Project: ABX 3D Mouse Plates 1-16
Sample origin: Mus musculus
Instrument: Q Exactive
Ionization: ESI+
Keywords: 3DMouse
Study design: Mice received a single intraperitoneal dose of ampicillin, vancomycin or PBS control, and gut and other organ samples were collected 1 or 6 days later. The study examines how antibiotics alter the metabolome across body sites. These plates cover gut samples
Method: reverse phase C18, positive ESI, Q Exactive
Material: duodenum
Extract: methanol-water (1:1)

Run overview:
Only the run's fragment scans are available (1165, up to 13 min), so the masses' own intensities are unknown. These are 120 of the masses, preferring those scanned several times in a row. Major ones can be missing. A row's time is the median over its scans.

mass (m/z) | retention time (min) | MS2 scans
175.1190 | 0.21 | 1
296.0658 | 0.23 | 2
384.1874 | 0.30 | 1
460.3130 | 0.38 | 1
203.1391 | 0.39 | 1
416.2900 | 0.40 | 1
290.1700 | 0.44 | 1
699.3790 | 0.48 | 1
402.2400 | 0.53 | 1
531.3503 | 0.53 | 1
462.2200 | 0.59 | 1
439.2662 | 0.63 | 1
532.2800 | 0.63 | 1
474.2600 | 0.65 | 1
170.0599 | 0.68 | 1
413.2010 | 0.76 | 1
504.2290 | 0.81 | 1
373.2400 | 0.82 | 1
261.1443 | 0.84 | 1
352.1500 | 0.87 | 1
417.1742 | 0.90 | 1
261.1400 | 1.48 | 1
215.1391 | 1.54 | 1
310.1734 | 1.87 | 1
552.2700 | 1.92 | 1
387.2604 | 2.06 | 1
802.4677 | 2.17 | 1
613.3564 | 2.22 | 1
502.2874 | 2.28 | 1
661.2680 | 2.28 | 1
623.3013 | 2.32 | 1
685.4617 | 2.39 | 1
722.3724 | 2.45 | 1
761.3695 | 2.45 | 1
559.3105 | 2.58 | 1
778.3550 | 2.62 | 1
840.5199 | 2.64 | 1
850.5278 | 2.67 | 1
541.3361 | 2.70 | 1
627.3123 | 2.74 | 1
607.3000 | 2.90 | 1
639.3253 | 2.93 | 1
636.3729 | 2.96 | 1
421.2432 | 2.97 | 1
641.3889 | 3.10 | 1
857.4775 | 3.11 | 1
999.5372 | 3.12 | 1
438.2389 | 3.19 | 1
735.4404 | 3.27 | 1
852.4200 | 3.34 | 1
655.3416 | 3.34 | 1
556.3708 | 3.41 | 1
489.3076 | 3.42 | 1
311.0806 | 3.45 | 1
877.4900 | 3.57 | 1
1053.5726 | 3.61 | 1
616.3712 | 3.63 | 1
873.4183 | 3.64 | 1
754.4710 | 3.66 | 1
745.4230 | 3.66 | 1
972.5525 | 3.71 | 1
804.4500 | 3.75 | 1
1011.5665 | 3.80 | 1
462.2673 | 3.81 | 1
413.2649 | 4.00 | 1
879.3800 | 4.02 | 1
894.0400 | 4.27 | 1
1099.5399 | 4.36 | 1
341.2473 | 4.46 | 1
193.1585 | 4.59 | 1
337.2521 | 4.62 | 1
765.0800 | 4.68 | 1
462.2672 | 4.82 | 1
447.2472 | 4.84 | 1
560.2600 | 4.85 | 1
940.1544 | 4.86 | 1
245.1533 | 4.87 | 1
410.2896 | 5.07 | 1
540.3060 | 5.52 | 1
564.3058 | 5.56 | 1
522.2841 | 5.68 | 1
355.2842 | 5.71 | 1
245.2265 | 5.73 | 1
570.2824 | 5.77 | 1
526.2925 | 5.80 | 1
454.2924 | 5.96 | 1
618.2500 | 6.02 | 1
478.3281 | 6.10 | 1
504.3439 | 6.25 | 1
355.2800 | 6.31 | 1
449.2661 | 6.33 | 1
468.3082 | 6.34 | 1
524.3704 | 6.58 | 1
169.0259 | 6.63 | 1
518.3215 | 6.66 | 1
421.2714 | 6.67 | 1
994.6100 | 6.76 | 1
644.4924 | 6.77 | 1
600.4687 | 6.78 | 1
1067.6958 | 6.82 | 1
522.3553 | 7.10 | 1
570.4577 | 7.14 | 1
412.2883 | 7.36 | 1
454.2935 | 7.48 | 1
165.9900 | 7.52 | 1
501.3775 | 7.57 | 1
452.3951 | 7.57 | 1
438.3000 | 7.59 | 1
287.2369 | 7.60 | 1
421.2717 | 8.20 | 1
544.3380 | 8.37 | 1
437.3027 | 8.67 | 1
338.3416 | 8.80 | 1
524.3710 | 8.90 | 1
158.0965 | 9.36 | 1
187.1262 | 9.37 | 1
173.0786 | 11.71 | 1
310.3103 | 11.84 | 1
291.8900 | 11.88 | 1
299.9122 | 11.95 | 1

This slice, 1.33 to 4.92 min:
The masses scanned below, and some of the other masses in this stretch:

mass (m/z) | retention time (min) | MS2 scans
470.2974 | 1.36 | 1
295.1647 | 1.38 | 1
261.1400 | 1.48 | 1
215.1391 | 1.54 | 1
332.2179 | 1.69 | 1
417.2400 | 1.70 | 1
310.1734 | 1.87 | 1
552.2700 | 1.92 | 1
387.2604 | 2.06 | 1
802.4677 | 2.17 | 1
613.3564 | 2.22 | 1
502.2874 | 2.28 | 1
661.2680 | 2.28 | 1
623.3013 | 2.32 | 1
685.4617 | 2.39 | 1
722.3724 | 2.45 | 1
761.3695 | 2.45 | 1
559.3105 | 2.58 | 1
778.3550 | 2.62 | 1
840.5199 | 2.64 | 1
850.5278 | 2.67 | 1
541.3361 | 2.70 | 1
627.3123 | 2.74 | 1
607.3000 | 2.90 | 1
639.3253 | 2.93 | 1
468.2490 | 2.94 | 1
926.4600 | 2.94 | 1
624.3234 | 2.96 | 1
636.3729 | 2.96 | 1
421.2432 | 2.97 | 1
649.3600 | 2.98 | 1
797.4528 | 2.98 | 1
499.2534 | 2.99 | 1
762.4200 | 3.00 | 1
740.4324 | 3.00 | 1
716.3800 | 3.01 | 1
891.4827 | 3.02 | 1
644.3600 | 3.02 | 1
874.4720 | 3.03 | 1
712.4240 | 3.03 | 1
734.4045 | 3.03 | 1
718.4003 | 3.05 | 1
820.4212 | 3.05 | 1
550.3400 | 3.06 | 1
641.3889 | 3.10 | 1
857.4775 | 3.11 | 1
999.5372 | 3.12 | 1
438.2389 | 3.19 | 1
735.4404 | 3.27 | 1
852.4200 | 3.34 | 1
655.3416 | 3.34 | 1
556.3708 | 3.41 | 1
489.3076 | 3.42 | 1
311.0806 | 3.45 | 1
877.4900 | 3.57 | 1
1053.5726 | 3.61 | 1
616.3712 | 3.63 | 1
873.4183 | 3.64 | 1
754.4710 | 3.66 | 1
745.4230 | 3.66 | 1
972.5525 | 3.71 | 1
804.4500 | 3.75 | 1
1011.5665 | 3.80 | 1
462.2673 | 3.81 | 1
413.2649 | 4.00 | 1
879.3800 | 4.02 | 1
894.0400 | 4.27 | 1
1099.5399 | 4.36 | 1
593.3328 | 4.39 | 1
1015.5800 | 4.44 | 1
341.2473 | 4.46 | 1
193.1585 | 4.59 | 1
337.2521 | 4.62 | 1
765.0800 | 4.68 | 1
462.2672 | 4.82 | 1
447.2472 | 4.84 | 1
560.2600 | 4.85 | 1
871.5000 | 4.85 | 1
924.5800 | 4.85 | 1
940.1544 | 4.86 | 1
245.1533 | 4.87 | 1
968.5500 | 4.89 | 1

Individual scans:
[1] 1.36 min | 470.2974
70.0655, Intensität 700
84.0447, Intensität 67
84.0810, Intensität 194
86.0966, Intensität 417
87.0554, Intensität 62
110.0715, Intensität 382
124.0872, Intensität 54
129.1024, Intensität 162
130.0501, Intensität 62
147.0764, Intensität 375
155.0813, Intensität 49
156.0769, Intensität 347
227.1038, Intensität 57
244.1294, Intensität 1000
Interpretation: Ion formula C22H40N5O6+; adduct and structure open. Estimated probability 0.99.
Fragment ions:
  70.0655 = C4H8N+
  84.0447 = C4H6NO+
  84.0810 = C5H10N+
  86.0966 = C5H12N+
  87.0554 = C3H7N2O+
  110.0715 = C5H8N3+
  124.0872 = C6H10N3+
  130.0501 = C5H8NO3+
  147.0764 = C5H11N2O3+
  155.0813 = C7H11N2O2+
  156.0769 = C6H10N3O2+
  227.1038 = C10H15N2O4+
  244.1294 = C10H18N3O4+

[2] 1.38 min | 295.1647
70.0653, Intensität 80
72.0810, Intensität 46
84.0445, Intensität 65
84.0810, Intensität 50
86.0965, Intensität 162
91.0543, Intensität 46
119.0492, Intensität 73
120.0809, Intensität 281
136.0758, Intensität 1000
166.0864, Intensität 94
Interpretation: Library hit: H-Tyr-Leu-OH; C15H22N2O4; [M+H]+; NC(Cc1ccc(O)cc1)C(=O)NC(CC(C)C)C(=O)O. Regioisomers cannot be ruled out by MS2.
Fragment ions:
  70.0653 = C4H8N+
  72.0810 = C4H10N+
  84.0445 = C4H6NO+
  84.0810 = C5H10N+
  86.0965 = C5H12N+
  91.0543 = C7H7+
  119.0492 = C8H7O+
  120.0809 = C8H10N+
  136.0758 = C8H10NO+
  166.0864 = C9H12NO2+

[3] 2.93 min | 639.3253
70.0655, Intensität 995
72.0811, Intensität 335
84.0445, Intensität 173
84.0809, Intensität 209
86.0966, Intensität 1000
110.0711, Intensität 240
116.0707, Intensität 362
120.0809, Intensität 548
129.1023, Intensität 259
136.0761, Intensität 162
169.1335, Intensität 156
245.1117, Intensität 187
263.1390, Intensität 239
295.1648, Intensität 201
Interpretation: Likely formula C30H46N4O11 ([M+H]+, ion C30H47N4O11+). Estimated probability 0.89.
Ranked candidates for C30H46N4O11 [M+H]+:
  CC(C)CC(NC(=O)C(NCC(=O)C(O)C(O)C(O)CO)C(C)O)C(=O)NC(Cc1ccccc1)C(=O)N1CCCC1C(=O)O (in silico): 0.11
  CCC(C)C(NC(=O)C(NCC(=O)C(O)C(O)C(O)CO)C(C)O)C(=O)NC(Cc1ccccc1)C(=O)N1CCCC1C(=O)O (in silico): 0.10
  not listed: 0.79
Fragment ions:
  70.0655 = C4H8N+
  72.0811 = C4H10N+
  84.0445 = C4H6NO+
  84.0809 = C5H10N+
  86.0966 = C5H12N+
  110.0711 = C5H8N3+
  116.0707 = C5H10NO2+
  120.0809 = C8H10N+
  136.0761 = C8H10NO+
  169.1335 = C9H17N2O+
  263.1390 = C14H19N2O3+
  295.1648 = C15H23N2O4+

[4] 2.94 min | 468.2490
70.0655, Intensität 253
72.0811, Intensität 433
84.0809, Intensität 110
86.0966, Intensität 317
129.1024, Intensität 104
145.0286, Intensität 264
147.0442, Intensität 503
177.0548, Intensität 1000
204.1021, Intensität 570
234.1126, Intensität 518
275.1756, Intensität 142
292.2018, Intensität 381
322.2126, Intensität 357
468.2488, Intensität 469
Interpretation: Likely formula C26H33N3O5 ([M+H]+, ion C26H34N3O5+). Estimated probability 0.96.
Ranked candidates for C26H33N3O5 [M+H]+:
  COc1cc(C=CC(=O)NCCCN(CCCCN)C(=O)C=Cc2ccc(O)cc2)ccc1O: 0.22
  COc1cc(C=CC(=O)N(CCCCN)CCCNC(=O)C=Cc2ccc(O)cc2)ccc1O: 0.21
  COc1cc(C=CC(=O)N(CCCN)CCCCNC(=O)C=Cc2ccc(O)cc2)ccc1O: 0.05
  COc1cc(C=CC(=O)NCCCCNCCCNC(=O)C=Cc2ccc(O)cc2)ccc1O: 0.03
  not listed: 0.49
Fragment ions:
  70.0655 = C4H8N+
  72.0811 = C4H10N+
  84.0809 = C5H10N+
  86.0966 = C5H12N+
  145.0286 = C9H5O2+
  147.0442 = C9H7O2+
  177.0548 = C10H9O3+
  204.1021 = C12H14NO2+
  234.1126 = C13H16NO3+
  275.1756 = C16H23N2O2+
  292.2018 = C16H26N3O2+
  322.2126 = C17H28N3O3+
  468.2488 = C26H34N3O5+ precursor

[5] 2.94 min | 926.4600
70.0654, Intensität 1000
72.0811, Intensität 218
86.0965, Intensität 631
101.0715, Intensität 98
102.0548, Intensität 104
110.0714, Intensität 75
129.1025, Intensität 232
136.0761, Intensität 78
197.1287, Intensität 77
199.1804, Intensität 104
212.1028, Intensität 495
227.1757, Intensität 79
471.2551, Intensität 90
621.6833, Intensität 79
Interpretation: Tentative composition C39H69N9NaO13S+. Another ion of the same compound would help confirm this. Estimated probability 0.60.
Fragment ions:
  70.0654 = C4H8N+
  72.0811 = C4H10N+
  86.0965 = C5H12N+
  101.0715 = C4H9N2O+
  102.0548 = C4H8NO2+
  110.0714 = C5H8N3+
  136.0761 = C8H10NO+
  199.1804 = C11H23N2O+
  212.1028 = C9H14N3O3+
  227.1757 = C12H23N2O2+

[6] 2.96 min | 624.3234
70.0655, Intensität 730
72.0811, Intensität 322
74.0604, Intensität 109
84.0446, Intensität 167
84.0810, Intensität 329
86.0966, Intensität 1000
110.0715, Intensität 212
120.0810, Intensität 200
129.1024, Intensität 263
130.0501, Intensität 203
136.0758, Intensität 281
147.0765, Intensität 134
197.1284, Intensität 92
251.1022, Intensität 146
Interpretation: Ion formula C29H46N5O10+; adduct and structure open. A better scan would help confirm this. Estimated probability 0.91.
Fragment ions:
  70.0655 = C4H8N+
  72.0811 = C4H10N+
  74.0604 = C3H8NO+
  84.0446 = C4H6NO+
  84.0810 = C5H10N+
  86.0966 = C5H12N+
  110.0715 = C5H8N3+
  120.0810 = C8H10N+
  130.0501 = C5H8NO3+
  136.0758 = C8H10NO+
  147.0765 = C5H11N2O3+
  197.1284 = C10H17N2O2+
  251.1022 = C12H15N2O4+

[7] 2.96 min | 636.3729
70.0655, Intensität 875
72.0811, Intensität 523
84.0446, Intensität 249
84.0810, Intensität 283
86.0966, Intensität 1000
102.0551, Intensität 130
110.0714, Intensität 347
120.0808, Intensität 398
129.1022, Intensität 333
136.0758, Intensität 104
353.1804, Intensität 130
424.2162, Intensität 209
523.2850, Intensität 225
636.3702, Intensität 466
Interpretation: By mass alone: 136.0758 C8H10NO+, 120.0808 C8H10N+, 110.0714 C5H8N3+, 102.0551 C4H8NO2+, 86.0966 C5H12N+, 84.0810 C5H10N+, 84.0446 C4H6NO+, 72.0811 C4H10N+, 70.0655 C4H8N+. Possible markers: 120.0808 (phenylalanine immonium), 110.0714 (histidine immonium), 86.0966 (leucine or isoleucine immonium). No formula scored well. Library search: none.

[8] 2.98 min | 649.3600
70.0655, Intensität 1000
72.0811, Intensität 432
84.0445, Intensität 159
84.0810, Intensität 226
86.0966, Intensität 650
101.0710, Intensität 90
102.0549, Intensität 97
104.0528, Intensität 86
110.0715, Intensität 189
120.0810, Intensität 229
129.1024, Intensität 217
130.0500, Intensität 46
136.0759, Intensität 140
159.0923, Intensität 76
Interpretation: By mass alone: 159.0923 C10H11N2+, 136.0759 C8H10NO+, 120.0810 C8H10N+, 110.0715 C5H8N3+, 102.0549 C4H8NO2+, 101.0710 C4H9N2O+, 86.0966 C5H12N+, 84.0810 C5H10N+, 84.0445 C4H6NO+, 72.0811 C4H10N+, 70.0655 C4H8N+. Possible markers: 120.0810 (phenylalanine immonium), 110.0715 (histidine immonium), 86.0966 (leucine or isoleucine immonium). No formula scored well. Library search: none.

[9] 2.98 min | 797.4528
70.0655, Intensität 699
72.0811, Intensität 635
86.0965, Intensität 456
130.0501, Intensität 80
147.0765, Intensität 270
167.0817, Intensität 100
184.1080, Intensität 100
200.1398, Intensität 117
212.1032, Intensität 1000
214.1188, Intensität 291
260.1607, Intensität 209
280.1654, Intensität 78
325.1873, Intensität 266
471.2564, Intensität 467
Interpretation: Likely formula C35H60N10O11 ([M+H]+, ion C35H61N10O11+). Estimated probability 0.77.
Fragment ions:
  70.0655 = C4H8N+
  72.0811 = C4H10N+
  86.0965 = C5H12N+
  130.0501 = C5H8NO3+
  147.0765 = C5H11N2O3+
  167.0817 = C8H11N2O2+
  184.1080 = C8H14N3O2+
  200.1398 = C9H18N3O2+
  212.1032 = C9H14N3O3+
  214.1188 = C9H16N3O3+
  260.1607 = C11H22N3O4+
  280.1654 = C14H22N3O3+

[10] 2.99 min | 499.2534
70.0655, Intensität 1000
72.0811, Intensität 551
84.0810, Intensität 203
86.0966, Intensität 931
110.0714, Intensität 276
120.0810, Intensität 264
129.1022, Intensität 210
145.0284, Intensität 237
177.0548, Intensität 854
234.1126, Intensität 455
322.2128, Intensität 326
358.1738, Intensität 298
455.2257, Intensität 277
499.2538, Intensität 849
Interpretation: Likely formula C24H36N4O6 ([M+Na]+, ion C24H36N4NaO6+). A better scan would help confirm this. Estimated probability 0.87.
Ranked candidates for C24H36N4O6 [M+Na]+:
  CCC(C)C(N)C(=O)NC(C(=O)NC(Cc1ccccc1)C(=O)N1CCCC1C(=O)O)C(C)O (in silico): 0.08
  CCC(C)C(NC(=O)C(N)C(C)O)C(=O)NC(Cc1ccccc1)C(=O)N1CCCC1C(=O)O (in silico): 0.03
  not listed: 0.89
Fragment ions:
  70.0655 = C4H8N+
  72.0811 = C4H10N+
  84.0810 = C5H10N+
  86.0966 = C5H12N+
  110.0714 = C5H8N3+
  120.0810 = C8H10N+
  145.0284 = C9H5O2+
  177.0548 = C10H9O3+
  234.1126 = C13H16NO3+
  322.2128 = C17H28N3O3+
  358.1738 = C17H25N3NaO4+
  455.2257 = C22H32N4NaO5+ (loss of C2H4O)
  499.2538 = C24H36N4NaO6+ precursor

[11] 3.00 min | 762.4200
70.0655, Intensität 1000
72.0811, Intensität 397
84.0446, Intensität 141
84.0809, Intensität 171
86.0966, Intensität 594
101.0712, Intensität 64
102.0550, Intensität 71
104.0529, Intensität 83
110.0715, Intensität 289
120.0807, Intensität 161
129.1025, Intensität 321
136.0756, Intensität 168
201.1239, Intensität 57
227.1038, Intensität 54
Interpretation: By mass alone: 136.0756 C8H10NO+, 120.0807 C8H10N+, 110.0715 C5H8N3+, 102.0550 C4H8NO2+, 101.0712 C4H9N2O+, 86.0966 C5H12N+, 84.0809 C5H10N+, 84.0446 C4H6NO+, 72.0811 C4H10N+, 70.0655 C4H8N+. Possible markers: 136.0756 (tyrosine immonium), 120.0807 (phenylalanine immonium), 110.0715 (histidine immonium). No formula scored well. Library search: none.

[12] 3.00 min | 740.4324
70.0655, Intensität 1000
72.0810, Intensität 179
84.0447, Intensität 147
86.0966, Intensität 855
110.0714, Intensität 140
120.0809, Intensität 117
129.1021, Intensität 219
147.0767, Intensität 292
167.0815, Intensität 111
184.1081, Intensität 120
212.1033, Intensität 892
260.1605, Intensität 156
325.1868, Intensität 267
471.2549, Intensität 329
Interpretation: By mass alone: 167.0815 C8H11N2O2+, 147.0767 C5H11N2O3+, 120.0809 C8H10N+, 110.0714 C5H8N3+, 86.0966 C5H12N+, 84.0447 C4H6NO+, 72.0810 C4H10N+, 70.0655 C4H8N+. Possible markers: 86.0966 (leucine or isoleucine immonium), 70.0655 (proline immonium). No formula scored well. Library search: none.

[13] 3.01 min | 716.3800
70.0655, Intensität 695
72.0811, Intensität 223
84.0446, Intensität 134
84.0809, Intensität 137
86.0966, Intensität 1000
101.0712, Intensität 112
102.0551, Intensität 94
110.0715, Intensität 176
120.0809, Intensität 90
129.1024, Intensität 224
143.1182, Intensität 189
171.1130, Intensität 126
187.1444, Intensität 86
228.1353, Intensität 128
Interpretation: Tentative composition C31H54N7O12+. Estimated probability 0.69.
Fragment ions:
  70.0655 = C4H8N+
  72.0811 = C4H10N+
  84.0446 = C4H6NO+
  84.0809 = C5H10N+
  86.0966 = C5H12N+
  101.0712 = C4H9N2O+
  102.0551 = C4H8NO2+
  110.0715 = C5H8N3+
  120.0809 = C8H10N+
  143.1182 = C7H15N2O+
  171.1130 = C8H15N2O2+
  187.1444 = C9H19N2O2+
  228.1353 = C10H18N3O3+

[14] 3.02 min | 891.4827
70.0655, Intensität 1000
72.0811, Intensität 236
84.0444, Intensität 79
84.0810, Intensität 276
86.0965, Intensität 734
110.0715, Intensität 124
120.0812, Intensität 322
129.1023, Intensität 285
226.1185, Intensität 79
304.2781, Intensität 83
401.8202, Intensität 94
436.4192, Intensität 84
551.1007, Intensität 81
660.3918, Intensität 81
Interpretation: Tentative composition C41H65N10O12+. The selected precursor is its M+2 isotope peak. Estimated probability 0.52.

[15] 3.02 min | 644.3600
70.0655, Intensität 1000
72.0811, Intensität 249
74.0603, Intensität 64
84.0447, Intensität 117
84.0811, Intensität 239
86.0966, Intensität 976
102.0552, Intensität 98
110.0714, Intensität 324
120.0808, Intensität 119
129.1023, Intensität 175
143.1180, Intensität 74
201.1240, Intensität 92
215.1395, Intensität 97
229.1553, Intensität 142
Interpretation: Tentative composition C28H50N7O10+. A better scan would help confirm this. Estimated probability 0.83.
Fragment ions:
  70.0655 = C4H8N+
  72.0811 = C4H10N+
  74.0603 = C3H8NO+
  84.0447 = C4H6NO+
  84.0811 = C5H10N+
  86.0966 = C5H12N+
  102.0552 = C4H8NO2+
  110.0714 = C5H8N3+
  120.0808 = C8H10N+
  143.1180 = C7H15N2O+
  201.1240 = C9H17N2O3+
  215.1395 = C10H19N2O3+
  229.1553 = C11H21N2O3+

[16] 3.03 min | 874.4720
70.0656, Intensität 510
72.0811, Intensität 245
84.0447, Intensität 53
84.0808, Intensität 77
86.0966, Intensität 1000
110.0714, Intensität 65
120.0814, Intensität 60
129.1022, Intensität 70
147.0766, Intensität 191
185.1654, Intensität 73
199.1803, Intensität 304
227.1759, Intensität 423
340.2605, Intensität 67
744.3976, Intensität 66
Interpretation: By mass alone: 147.0766 C5H11N2O3+, 120.0814 C8H10N+, 110.0714 C5H8N3+, 86.0966 C5H12N+, 84.0808 C5H10N+, 84.0447 C4H6NO+, 72.0811 C4H10N+, 70.0656 C4H8N+. Possible markers: 86.0966 (leucine or isoleucine immonium), 70.0656 (proline immonium). No formula scored well. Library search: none.

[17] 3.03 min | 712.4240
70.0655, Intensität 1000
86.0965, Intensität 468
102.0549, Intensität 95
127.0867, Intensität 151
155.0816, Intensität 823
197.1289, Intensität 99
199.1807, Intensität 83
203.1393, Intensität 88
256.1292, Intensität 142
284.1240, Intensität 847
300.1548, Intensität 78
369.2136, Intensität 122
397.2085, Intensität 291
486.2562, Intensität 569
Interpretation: Likely formula C33H57N7O10 ([M+H]+, ion C33H58N7O10+). Estimated probability 0.86.
Fragment ions:
  70.0655 = C4H8N+
  86.0965 = C5H12N+
  102.0549 = C4H8NO2+
  127.0867 = C6H11N2O+
  155.0816 = C7H11N2O2+
  197.1289 = C10H17N2O2+
  199.1807 = C11H23N2O+
  203.1393 = C9H19N2O3+
  256.1292 = C11H18N3O4+
  284.1240 = C12H18N3O5+
  300.1548 = C13H22N3O5+
  486.2562 = C21H36N5O8+

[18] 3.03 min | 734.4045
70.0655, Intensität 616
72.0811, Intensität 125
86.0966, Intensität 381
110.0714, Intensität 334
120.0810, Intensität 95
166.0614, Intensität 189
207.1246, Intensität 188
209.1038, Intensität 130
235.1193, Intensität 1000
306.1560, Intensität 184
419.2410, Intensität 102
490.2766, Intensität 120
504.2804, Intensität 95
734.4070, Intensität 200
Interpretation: Appears at about the same time as scan 17, and the two masses fit one molecule, C33H57N7O10, as [M+H]+ there and [M+Na]+ here. So this ion is probably C33H57N7NaO10+.
Fragment ions:
  70.0655 = C4H8N+
  72.0811 = C4H10N+
  86.0966 = C5H12N+
  110.0714 = C5H8N3+
  120.0810 = C8H10N+
  166.0614 = C7H8N3O2+
  207.1246 = C10H15N4O+
  209.1038 = C9H13N4O2+
  235.1193 = C11H15N4O2+
  734.4070 = C33H57N7NaO10+ precursor

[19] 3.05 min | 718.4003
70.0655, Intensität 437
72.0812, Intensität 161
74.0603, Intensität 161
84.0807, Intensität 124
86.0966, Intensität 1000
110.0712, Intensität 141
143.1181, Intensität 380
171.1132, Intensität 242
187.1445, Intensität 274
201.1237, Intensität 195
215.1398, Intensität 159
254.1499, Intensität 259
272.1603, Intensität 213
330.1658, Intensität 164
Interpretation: Tentative composition C31H56N7O12+. Estimated probability 0.58.
Fragment ions:
  70.0655 = C4H8N+
  72.0812 = C4H10N+
  74.0603 = C3H8NO+
  84.0807 = C5H10N+
  86.0966 = C5H12N+
  110.0712 = C5H8N3+
  143.1181 = C7H15N2O+
  171.1132 = C8H15N2O2+
  187.1445 = C9H19N2O2+
  201.1237 = C9H17N2O3+
  215.1398 = C10H19N2O3+
  254.1499 = C12H20N3O3+
  272.1603 = C12H22N3O4+
  330.1658 = C14H24N3O6+

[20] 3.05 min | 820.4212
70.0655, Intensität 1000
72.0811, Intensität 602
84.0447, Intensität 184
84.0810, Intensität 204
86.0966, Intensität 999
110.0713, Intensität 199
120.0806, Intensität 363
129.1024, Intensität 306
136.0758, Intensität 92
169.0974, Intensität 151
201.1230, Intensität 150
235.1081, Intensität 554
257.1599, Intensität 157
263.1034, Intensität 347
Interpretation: By mass alone: 169.0974 C8H13N2O2+, 136.0758 C8H10NO+, 120.0806 C8H10N+, 110.0713 C5H8N3+, 86.0966 C5H12N+, 84.0810 C5H10N+, 84.0447 C4H6NO+, 72.0811 C4H10N+, 70.0655 C4H8N+. Possible markers: 120.0806 (phenylalanine immonium), 110.0713 (histidine immonium), 86.0966 (leucine or isoleucine immonium). No formula scored well. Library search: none.

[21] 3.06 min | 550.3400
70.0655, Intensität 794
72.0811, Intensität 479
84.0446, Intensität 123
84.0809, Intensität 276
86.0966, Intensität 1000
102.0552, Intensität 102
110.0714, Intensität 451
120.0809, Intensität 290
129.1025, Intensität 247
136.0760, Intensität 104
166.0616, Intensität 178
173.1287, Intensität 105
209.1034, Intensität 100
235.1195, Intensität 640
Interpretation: By mass alone: 173.1287 C8H17N2O2+, 136.0760 C8H10NO+, 120.0809 C8H10N+, 110.0714 C5H8N3+, 102.0552 C4H8NO2+, 86.0966 C5H12N+, 84.0809 C5H10N+, 84.0446 C4H6NO+, 72.0811 C4H10N+, 70.0655 C4H8N+. Possible markers: 120.0809 (phenylalanine immonium), 110.0714 (histidine immonium), 86.0966 (leucine or isoleucine immonium). No formula scored well. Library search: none.

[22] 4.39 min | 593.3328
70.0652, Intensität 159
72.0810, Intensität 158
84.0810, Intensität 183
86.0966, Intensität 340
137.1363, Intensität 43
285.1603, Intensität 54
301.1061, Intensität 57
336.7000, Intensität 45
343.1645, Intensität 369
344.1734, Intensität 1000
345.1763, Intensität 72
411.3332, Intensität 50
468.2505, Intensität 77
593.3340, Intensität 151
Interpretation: Likely formula C33H44N4O6 ([M+H]+, ion C33H45N4O6+). Estimated probability 0.71. Class: Tetrapyrroles and derivatives.
Ranked candidates for C33H44N4O6 [M+H]+:
  CCC1=C(C)C(Cc2[nH]c(C=C3N=C(CC4NC(=O)C(C)C4CC)C(C)=C3CCC(=O)O)c(CCC(=O)O)c2C)NC1=O (in silico): 0.16
  not listed: 0.84
Fragment ions:
  70.0652 = C4H8N+
  72.0810 = C4H10N+
  84.0810 = C5H10N+
  86.0966 = C5H12N+
  285.1603 = C17H21N2O2+
  343.1645 = C19H23N2O4+
  344.1734 = C19H24N2O4+•
  468.2505 = C26H34N3O5+
  593.3340 = C33H45N4O6+ precursor

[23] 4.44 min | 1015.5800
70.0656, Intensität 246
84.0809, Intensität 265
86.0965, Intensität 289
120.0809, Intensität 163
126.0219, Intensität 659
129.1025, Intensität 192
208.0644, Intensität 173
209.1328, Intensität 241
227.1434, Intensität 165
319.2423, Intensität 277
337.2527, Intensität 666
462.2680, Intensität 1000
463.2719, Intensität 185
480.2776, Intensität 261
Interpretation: By mass alone: 120.0809 C8H10N+, 86.0965 C5H12N+, 84.0809 C5H10N+, 70.0656 C4H8N+. Possible markers: 120.0809 (phenylalanine immonium), 86.0965 (leucine or isoleucine immonium), 84.0809 (lysine or pipecolate immonium). No formula scored well. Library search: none.

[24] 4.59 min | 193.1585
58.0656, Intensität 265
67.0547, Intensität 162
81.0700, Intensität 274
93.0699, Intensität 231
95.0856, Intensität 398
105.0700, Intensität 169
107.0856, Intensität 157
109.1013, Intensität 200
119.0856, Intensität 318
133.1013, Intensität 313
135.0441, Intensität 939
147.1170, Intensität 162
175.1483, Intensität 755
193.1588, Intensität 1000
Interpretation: Ion formula C13H21O+; adduct and structure open. Possibly formed in the source. Estimated probability 1.00.
Fragment ions:
  67.0547 = C5H7+
  81.0700 = C6H9+
  93.0699 = C7H9+
  95.0856 = C7H11+ (loss of C6H10O)
  105.0700 = C8H9+ (loss of C5H12O)
  107.0856 = C8H11+ (loss of C5H10O)
  109.1013 = C8H13+ (loss of C5H8O)
  119.0856 = C9H11+ (loss of C4H10O)
  133.1013 = C10H13+ (loss of C3H8O)
  147.1170 = C11H15+ (loss of C2H6O)
  175.1483 = C13H19+ (loss of H2O)
  193.1588 = C13H21O+ precursor

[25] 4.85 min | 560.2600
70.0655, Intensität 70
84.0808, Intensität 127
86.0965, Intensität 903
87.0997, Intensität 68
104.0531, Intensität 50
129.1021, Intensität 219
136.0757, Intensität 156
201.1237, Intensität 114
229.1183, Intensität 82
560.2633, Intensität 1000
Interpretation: By mass alone: 136.0757 C8H10NO+, 86.0965 C5H12N+, 84.0808 C5H10N+, 70.0655 C4H8N+. Possible markers: 136.0757 (tyrosine immonium), 86.0965 (leucine or isoleucine immonium). Ranked ion formulas (unconfirmed): C28H38N3O9+, score 0.17. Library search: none.

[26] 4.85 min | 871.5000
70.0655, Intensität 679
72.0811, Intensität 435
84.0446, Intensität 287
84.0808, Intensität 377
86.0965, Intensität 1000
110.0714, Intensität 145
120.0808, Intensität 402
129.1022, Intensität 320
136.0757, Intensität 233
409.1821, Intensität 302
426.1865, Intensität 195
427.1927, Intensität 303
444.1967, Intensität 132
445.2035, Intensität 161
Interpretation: By mass alone: 136.0757 C8H10NO+, 120.0808 C8H10N+, 110.0714 C5H8N3+, 86.0965 C5H12N+, 84.0808 C5H10N+, 84.0446 C4H6NO+, 72.0811 C4H10N+, 70.0655 C4H8N+. Possible markers: 136.0757 (tyrosine immonium), 120.0808 (phenylalanine immonium), 86.0965 (leucine or isoleucine immonium). No formula scored well. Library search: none.

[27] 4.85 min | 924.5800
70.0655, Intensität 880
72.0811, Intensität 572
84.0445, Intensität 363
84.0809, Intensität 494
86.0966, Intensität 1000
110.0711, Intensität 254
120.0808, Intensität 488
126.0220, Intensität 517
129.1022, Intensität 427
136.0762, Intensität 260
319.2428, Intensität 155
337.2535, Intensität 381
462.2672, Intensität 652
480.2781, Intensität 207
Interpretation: By mass alone: 136.0762 C8H10NO+, 120.0808 C8H10N+, 110.0711 C5H8N3+, 86.0966 C5H12N+, 84.0809 C5H10N+, 84.0445 C4H6NO+, 72.0811 C4H10N+, 70.0655 C4H8N+. Possible markers: 136.0762 (tyrosine immonium), 120.0808 (phenylalanine immonium), 110.0711 (histidine immonium). No formula scored well. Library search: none.

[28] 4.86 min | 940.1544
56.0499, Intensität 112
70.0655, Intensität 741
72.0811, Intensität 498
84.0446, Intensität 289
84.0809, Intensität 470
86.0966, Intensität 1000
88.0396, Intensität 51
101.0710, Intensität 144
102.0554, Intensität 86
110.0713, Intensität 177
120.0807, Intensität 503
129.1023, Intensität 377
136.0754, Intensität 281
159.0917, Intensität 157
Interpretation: By mass alone: 159.0917 C10H11N2+, 120.0807 C8H10N+, 110.0713 C5H8N3+, 102.0554 C4H8NO2+, 101.0710 C4H9N2O+, 88.0396 C3H6NO2+, 86.0966 C5H12N+, 84.0809 C5H10N+, 84.0446 C4H6NO+, 72.0811 C4H10N+, 70.0655 C4H8N+, 56.0499 C3H6N+. Possible markers: 159.0917 (tryptophan immonium), 120.0807 (phenylalanine immonium), 110.0713 (histidine immonium). No formula scored well. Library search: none.

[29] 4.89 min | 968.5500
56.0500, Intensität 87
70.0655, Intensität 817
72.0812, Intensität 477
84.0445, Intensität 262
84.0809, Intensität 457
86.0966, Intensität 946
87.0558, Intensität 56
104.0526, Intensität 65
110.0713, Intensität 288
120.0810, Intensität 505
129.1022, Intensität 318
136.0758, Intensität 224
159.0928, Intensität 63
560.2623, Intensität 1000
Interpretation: By mass alone: 136.0758 C8H10NO+, 120.0810 C8H10N+, 110.0713 C5H8N3+, 87.0558 C3H7N2O+, 86.0966 C5H12N+, 84.0809 C5H10N+, 84.0445 C4H6NO+, 72.0812 C4H10N+, 70.0655 C4H8N+, 56.0500 C3H6N+. Possible markers: 136.0758 (tyrosine immonium), 120.0810 (phenylalanine immonium), 110.0713 (histidine immonium). No formula scored well. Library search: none.

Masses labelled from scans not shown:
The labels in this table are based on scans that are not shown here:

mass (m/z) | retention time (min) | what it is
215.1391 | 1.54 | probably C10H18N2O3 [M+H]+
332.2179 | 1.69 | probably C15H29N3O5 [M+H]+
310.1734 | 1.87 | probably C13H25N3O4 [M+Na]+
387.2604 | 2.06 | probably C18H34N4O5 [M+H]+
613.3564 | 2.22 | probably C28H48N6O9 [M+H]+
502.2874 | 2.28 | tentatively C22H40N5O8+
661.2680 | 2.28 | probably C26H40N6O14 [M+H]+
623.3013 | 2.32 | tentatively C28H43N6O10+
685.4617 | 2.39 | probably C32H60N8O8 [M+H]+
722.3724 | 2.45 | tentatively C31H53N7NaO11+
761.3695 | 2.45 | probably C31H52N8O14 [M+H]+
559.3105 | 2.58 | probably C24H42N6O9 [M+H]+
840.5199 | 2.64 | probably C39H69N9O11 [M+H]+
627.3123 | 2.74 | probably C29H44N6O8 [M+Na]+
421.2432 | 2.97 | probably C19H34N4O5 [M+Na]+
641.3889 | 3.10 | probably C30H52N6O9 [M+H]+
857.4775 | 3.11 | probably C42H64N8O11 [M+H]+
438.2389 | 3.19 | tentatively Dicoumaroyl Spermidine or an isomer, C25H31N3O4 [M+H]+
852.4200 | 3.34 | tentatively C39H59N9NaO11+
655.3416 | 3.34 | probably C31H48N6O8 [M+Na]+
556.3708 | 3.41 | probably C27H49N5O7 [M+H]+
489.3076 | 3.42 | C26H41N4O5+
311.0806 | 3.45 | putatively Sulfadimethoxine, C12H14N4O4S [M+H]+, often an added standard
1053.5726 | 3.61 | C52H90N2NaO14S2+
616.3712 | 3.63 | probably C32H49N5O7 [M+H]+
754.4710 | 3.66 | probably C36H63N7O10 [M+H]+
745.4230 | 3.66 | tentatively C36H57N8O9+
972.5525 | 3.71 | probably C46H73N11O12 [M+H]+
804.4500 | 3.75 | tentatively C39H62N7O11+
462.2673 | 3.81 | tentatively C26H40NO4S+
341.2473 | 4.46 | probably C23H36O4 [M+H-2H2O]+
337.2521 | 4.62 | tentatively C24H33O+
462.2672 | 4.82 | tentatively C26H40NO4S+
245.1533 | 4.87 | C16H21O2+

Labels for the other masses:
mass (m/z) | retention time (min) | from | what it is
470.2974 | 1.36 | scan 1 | C22H40N5O6+
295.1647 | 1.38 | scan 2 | putatively H-Tyr-Leu-OH or an isomer, C15H22N2O4 [M+H]+
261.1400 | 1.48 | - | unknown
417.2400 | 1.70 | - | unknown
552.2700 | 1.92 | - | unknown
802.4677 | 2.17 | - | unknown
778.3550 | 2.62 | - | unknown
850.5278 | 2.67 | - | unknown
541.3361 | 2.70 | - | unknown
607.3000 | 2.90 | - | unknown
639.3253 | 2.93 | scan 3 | probably C30H46N4O11 [M+H]+
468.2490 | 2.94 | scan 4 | probably C26H33N3O5 [M+H]+
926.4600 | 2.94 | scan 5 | tentatively C39H69N9NaO13S+
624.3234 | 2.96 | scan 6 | probably C29H46N5O10+
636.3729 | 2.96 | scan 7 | unknown
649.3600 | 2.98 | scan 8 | unknown
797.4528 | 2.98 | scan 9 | probably C35H60N10O11 [M+H]+
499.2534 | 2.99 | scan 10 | probably C24H36N4O6 [M+Na]+
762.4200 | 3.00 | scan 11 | unknown
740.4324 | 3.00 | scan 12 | unknown
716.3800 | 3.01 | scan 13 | tentatively C31H54N7O12+
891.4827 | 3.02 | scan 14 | perhaps an isotope peak of C41H65N10O12+
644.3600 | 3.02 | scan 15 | tentatively C28H50N7O10+
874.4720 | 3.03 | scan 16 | unknown
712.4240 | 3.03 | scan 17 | probably C33H57N7O10 [M+H]+
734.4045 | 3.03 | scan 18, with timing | probably [M+Na]+ of the molecule that gives 712.4240 (C33H57N7O10)
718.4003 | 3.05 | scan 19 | tentatively C31H56N7O12+
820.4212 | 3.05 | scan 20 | unknown
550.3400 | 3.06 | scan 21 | unknown
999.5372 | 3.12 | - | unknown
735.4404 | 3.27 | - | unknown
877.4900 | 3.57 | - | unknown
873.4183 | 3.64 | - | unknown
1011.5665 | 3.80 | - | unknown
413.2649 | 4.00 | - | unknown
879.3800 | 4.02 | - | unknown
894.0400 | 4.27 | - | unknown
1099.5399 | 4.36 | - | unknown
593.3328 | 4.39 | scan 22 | probably C33H44N4O6 [M+H]+
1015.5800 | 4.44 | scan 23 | unknown
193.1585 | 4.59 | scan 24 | C13H21O+
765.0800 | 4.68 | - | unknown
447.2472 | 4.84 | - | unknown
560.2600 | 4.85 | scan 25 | unknown
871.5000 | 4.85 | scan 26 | unknown
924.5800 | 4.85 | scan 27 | unknown
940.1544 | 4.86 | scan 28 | unknown
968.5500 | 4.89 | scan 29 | unknown

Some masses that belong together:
- At 3.03 min, 2 masses probably come from one molecule, C33H57N7O10: 712.4240 [M+H]+ and 734.4045 [M+Na]+.